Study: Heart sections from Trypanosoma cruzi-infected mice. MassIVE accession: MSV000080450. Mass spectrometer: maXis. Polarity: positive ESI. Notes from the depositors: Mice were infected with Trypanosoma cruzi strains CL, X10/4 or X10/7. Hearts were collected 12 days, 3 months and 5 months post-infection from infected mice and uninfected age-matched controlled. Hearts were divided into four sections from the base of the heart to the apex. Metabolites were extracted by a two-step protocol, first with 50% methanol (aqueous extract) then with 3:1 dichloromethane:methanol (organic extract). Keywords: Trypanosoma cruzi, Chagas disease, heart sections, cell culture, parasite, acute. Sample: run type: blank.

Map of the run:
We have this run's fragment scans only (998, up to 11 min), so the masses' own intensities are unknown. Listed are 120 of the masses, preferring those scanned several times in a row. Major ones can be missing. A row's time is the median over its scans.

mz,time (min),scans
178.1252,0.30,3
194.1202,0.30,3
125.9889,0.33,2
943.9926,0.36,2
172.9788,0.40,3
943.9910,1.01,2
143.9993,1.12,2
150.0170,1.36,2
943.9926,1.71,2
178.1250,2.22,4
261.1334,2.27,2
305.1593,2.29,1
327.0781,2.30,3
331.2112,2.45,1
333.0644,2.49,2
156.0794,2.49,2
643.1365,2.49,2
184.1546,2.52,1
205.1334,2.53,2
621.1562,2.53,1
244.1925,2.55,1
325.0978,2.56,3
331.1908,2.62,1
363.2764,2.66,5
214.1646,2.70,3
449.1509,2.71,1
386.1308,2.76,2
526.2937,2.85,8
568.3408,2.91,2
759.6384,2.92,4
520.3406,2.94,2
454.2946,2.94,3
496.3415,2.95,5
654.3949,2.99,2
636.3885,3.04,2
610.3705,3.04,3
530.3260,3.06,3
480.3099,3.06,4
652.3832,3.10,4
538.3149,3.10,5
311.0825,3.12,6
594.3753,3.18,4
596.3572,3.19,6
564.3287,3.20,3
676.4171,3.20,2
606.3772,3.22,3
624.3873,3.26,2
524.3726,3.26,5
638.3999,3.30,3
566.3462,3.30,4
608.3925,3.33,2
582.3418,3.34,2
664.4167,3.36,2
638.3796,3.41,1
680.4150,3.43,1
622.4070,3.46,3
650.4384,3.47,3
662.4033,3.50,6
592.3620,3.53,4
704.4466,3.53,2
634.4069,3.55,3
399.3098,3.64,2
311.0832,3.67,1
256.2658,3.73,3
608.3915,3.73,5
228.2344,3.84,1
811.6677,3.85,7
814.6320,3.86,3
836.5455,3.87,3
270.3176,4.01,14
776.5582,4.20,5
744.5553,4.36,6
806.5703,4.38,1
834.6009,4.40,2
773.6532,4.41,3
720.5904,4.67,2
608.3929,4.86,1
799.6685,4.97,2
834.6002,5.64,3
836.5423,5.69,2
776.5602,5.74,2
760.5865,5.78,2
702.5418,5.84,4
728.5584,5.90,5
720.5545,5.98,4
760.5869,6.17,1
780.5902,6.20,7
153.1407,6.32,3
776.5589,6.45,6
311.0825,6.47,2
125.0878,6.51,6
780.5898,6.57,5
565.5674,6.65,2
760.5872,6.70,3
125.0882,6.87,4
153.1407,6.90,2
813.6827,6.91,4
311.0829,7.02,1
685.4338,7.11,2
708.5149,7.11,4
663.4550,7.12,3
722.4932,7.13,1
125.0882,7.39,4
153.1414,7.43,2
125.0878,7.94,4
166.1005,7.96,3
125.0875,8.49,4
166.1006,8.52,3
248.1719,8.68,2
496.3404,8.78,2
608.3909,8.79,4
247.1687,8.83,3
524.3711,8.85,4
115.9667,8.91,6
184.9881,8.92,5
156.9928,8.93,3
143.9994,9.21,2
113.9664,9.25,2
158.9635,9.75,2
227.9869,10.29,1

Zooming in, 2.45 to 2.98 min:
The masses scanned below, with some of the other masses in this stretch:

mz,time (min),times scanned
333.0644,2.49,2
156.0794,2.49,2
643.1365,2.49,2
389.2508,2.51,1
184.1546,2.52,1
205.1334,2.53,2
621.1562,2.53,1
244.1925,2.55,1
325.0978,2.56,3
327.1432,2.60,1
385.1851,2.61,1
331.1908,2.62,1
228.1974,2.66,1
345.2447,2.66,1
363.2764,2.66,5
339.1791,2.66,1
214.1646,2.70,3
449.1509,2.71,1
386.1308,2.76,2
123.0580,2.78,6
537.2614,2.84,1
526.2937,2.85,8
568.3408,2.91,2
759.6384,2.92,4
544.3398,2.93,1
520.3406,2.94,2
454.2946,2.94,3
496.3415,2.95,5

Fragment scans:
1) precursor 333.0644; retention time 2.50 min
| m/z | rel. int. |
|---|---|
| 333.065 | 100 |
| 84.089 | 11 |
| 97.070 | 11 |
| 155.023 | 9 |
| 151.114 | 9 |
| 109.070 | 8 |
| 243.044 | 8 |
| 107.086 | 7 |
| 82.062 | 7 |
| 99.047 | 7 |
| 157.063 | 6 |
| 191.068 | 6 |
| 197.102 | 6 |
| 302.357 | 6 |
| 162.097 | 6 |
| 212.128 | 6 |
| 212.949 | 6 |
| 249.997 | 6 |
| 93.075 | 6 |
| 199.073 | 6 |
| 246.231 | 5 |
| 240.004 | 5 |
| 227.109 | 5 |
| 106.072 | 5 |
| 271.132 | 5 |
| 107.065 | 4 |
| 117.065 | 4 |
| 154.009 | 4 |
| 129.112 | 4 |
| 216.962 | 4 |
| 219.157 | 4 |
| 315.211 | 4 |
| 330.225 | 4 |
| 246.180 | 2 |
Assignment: Ion formula C12H14N4NaO4S+; adduct and structure open. This ion alone may not settle the call.

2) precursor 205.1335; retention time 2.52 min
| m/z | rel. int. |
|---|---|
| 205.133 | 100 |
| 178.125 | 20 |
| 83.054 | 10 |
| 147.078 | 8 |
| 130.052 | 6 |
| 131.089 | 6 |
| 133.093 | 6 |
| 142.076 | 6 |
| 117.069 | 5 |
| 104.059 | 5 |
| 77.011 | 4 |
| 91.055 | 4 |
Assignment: Ion formula probably C12H17N2O+.

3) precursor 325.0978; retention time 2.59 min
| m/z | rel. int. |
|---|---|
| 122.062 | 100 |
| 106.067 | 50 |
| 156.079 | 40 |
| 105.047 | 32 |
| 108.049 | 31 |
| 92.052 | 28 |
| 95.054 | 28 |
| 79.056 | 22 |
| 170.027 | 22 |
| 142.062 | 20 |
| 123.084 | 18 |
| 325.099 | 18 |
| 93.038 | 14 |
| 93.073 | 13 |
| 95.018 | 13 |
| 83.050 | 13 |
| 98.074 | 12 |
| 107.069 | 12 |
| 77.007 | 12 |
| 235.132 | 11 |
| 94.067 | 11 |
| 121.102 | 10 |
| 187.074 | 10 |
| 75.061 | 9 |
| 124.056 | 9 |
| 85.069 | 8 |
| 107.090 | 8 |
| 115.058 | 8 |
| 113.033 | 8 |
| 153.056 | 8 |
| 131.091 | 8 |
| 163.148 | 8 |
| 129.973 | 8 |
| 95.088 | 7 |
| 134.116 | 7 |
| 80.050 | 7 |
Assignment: Ion formula probably C13H17N4O4S+.
Peaks: 325.099: C13H17N4O4S+ (precursor); 170.027: C7H8NO2S+; 142.062: C5H8N3O2+; 121.102: C9H13+; 115.058: C6H11S+; 108.049: C3H10NOS+; 105.047: C3H9N2S+; 95.018: C2H7O2S+; 93.038: C3H9OS+; 92.052: C3H10NS+; 83.050: C5H7O+; 80.050: C5H6N+; 77.007: C2H5OS+

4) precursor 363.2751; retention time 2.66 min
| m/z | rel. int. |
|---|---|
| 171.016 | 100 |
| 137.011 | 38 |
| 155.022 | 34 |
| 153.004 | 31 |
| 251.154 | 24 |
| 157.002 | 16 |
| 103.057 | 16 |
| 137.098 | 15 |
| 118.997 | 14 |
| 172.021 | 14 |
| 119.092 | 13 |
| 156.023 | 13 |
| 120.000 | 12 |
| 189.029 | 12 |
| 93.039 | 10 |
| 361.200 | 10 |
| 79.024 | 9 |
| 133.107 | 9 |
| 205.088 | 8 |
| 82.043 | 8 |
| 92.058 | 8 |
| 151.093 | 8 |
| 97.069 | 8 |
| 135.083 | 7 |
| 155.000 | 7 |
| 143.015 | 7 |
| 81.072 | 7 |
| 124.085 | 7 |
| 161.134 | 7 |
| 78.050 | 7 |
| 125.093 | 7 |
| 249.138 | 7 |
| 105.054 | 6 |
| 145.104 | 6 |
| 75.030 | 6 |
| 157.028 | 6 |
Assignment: Low-mass fragments fit 137.098 C9H13O+, 105.054 C4H9O3+. No formula scored well. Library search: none.

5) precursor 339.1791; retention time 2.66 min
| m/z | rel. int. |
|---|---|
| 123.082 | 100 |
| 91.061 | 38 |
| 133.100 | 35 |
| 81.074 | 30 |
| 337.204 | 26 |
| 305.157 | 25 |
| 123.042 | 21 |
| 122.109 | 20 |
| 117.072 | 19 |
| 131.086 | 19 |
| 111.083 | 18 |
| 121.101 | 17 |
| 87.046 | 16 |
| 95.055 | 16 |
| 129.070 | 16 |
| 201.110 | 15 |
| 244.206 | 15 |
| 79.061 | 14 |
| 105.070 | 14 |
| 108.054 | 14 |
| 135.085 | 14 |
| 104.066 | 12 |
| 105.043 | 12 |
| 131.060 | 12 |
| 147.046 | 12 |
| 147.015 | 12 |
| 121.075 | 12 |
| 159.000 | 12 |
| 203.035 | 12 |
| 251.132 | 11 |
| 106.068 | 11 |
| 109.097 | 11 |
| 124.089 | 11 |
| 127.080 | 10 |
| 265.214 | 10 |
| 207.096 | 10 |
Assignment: Low-mass fragments fit 131.086 C10H11+, 129.070 C10H9+, 105.070 C8H9+. No formula scored well. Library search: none.

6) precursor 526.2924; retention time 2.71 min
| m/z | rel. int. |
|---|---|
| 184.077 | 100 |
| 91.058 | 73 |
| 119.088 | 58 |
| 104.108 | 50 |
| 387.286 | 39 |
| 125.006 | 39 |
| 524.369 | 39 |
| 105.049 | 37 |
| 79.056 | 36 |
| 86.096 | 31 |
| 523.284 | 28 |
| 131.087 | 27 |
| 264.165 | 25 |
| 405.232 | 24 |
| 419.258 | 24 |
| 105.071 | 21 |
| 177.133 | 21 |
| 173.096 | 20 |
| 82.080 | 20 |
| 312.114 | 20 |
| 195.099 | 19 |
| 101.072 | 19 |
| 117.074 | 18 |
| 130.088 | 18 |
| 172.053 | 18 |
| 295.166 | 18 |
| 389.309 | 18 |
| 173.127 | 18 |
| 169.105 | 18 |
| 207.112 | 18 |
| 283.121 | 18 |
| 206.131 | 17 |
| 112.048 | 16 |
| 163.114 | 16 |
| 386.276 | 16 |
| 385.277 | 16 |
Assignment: Ion formula C27H45NO7P+; adduct and structure open. This scan alone may not settle the call.
Peaks: 419.258: C21H40O6P+; 389.309: C25H41O3+; 387.286: C25H39O3+; 385.277: C25H37O3+; 295.166: C13H28O5P+; 173.096: C12H13O+; 130.088: C6H12NO2+; 105.071: C8H9+; 104.108: C5H14NO+; 86.096: C5H12N+; 79.056: C6H7+

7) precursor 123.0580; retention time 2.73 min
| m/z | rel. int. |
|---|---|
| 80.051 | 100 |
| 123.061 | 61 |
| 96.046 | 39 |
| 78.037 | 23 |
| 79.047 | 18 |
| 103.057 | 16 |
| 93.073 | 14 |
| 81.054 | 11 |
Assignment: Neutral losses: HCN to 96.046, HNCO to 80.051, CH3NO to 78.037. Low-mass fragments fit 96.046 C5H6NO+, 80.051 C5H6N+. No formula scored well. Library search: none.

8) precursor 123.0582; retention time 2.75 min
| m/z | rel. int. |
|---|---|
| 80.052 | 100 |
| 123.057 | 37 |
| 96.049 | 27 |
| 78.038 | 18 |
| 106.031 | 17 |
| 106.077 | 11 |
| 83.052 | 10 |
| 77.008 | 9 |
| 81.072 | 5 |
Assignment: Neutral losses: NH3 to 106.031, HNCO to 80.052, CH3NO to 78.038. No formula scored well. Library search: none.

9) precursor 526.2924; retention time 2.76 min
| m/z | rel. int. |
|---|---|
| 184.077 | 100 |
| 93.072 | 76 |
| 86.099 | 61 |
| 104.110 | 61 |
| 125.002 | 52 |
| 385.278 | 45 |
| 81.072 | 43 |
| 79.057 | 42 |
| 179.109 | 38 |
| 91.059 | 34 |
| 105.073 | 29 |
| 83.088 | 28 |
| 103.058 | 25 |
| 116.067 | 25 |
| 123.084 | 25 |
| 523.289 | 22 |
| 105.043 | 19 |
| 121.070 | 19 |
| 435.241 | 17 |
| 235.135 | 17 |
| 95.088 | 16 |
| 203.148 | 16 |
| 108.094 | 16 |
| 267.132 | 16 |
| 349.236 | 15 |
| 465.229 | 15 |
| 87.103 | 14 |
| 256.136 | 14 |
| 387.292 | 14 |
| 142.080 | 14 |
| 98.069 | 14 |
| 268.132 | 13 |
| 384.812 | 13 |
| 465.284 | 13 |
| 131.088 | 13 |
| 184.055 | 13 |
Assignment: Ion formula C27H45NO7P+; adduct and structure open. This scan alone may not settle the call. Some main peaks are unassigned, so the spectrum may be mixed.

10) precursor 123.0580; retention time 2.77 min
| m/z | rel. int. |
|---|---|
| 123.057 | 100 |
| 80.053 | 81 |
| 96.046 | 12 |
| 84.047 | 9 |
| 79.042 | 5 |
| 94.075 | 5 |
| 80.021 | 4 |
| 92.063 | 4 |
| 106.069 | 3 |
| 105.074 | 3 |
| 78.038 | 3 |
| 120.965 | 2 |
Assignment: Neutral losses: HNCO to 80.053. Low-mass fragments fit 96.046 C5H6NO+. No formula scored well. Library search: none.

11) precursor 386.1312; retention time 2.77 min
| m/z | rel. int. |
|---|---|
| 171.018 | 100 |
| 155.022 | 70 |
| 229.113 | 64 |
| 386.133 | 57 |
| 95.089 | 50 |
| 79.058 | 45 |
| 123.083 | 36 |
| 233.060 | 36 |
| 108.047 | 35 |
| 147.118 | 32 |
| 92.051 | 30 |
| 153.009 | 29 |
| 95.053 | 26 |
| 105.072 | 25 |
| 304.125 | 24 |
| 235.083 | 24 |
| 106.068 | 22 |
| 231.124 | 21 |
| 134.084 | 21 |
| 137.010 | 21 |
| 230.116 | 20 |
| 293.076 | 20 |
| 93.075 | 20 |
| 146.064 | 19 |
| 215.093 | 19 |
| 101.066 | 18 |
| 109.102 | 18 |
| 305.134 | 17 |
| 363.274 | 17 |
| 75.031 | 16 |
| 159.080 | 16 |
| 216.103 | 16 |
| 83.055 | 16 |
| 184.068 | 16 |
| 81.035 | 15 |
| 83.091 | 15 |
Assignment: Ion formula C18H20N5O3S+; adduct and structure open. This scan alone may not settle the call.
Peaks: 386.133: C18H20N5O3S+ (precursor); 304.125: C14H18N5OS+; 293.076: C17H13N2OS+; 235.083: C10H11N4O3+; 231.124: C12H15N4O+; 216.103: C13H14NO2+; 215.093: C11H11N4O+; 159.080: C11H11O+; 155.022: C4H3N4O3+; 147.118: C11H15+; 146.064: C6H12NOS+; 137.010: C4HN4O2+; 109.102: C8H13+; 108.047: C3H10NOS+; 106.068: C4H12NS+; 105.072: C5H13S+; 92.051: C6H6N+; 81.035: C5H5O+

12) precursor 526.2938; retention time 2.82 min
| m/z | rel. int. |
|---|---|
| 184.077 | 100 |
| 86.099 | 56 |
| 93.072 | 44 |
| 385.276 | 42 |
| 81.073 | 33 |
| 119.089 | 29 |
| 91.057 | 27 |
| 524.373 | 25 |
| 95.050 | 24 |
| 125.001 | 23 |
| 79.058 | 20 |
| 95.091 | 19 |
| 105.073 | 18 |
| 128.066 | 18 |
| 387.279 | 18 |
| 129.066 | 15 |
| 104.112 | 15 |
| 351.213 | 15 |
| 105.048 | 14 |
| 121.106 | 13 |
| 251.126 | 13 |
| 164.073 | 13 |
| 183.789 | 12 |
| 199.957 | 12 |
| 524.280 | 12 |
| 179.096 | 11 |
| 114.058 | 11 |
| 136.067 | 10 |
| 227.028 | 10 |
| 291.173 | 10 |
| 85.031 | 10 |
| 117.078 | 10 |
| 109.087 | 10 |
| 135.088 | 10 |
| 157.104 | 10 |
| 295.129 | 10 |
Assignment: Ion formula C27H45NO7P+; adduct and structure open. This scan alone may not settle the call. Some main peaks are unassigned, so the spectrum may be mixed.

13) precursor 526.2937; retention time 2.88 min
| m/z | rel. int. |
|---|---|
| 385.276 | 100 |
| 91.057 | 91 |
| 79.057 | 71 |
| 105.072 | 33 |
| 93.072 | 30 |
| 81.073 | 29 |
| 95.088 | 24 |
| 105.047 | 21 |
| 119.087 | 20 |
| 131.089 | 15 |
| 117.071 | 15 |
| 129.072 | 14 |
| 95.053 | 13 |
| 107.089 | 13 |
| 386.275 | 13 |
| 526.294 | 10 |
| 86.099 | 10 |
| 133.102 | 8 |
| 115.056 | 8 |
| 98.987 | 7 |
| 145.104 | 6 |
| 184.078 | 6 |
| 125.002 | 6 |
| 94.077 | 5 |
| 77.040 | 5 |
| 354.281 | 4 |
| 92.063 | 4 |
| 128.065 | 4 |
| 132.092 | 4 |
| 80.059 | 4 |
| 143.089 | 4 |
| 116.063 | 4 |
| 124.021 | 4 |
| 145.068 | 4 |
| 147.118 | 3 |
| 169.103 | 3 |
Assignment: Ion formula probably C27H45NO7P+. This scan alone may not settle the call. Some main peaks are unassigned, so the spectrum may be mixed.

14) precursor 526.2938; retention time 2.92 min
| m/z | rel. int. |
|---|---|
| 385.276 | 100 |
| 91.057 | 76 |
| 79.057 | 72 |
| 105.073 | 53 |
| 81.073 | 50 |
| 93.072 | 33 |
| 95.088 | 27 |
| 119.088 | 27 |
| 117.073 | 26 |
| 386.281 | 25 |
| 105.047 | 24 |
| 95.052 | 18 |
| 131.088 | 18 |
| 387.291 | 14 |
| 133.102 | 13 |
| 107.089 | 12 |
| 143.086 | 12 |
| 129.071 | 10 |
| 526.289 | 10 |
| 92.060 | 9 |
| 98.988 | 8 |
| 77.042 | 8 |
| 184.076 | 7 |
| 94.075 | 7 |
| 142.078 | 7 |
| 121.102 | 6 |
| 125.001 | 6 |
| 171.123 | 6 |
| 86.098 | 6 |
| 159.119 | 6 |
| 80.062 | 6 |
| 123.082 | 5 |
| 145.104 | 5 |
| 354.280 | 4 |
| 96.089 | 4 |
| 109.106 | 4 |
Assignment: Ion formula probably C27H45NO7P+. This scan alone may not settle the call. Some main peaks are unassigned, so the spectrum may be mixed.

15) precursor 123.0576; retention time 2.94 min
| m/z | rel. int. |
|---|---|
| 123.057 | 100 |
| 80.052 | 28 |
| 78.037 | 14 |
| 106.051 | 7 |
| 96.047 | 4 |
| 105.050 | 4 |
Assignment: Neutral losses: HCN to 96.047, HNCO to 80.052, CH3NO to 78.037. No formula scored well. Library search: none.

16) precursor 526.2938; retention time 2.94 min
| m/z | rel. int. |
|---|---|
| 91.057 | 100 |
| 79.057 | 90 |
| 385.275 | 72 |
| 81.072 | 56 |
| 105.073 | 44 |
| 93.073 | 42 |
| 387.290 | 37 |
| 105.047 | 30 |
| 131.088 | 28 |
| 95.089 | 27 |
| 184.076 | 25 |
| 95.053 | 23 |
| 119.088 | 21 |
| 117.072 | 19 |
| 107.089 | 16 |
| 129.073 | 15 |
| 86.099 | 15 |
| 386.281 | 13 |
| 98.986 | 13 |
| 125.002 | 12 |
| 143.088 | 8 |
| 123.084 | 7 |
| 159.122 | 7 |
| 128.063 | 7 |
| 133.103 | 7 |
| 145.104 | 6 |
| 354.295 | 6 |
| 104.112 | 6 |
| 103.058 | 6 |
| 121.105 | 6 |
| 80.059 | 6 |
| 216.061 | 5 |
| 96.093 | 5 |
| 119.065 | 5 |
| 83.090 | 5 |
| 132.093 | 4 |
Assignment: Ion formula probably C27H45NO7P+. This scan alone may not settle the call. Some main peaks are unassigned, so the spectrum may be mixed.

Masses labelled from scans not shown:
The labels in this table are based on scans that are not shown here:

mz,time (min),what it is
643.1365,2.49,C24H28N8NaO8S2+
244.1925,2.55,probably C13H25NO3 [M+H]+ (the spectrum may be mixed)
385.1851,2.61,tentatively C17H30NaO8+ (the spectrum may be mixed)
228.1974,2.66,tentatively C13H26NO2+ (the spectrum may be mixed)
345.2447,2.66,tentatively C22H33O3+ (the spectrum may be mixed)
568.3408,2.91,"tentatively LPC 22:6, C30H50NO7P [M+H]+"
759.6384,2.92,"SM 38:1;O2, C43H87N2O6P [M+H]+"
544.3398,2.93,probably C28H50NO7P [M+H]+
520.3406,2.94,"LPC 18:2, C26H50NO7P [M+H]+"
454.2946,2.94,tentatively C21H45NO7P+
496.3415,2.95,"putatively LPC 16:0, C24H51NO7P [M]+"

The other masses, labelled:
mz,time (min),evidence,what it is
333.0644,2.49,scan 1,probably C12H14N4NaO4S+
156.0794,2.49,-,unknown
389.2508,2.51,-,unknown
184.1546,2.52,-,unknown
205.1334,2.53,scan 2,tentatively C12H17N2O+
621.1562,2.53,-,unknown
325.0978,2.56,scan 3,tentatively C13H17N4O4S+
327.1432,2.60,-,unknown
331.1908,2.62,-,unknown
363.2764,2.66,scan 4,unknown
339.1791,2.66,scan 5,unknown
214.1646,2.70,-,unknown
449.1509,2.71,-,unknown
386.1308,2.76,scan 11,probably C18H20N5O3S+
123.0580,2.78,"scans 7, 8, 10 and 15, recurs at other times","unknown (perhaps background, or a peak's tail)"
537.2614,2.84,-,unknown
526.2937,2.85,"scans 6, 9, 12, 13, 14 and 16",probably C27H45NO7P+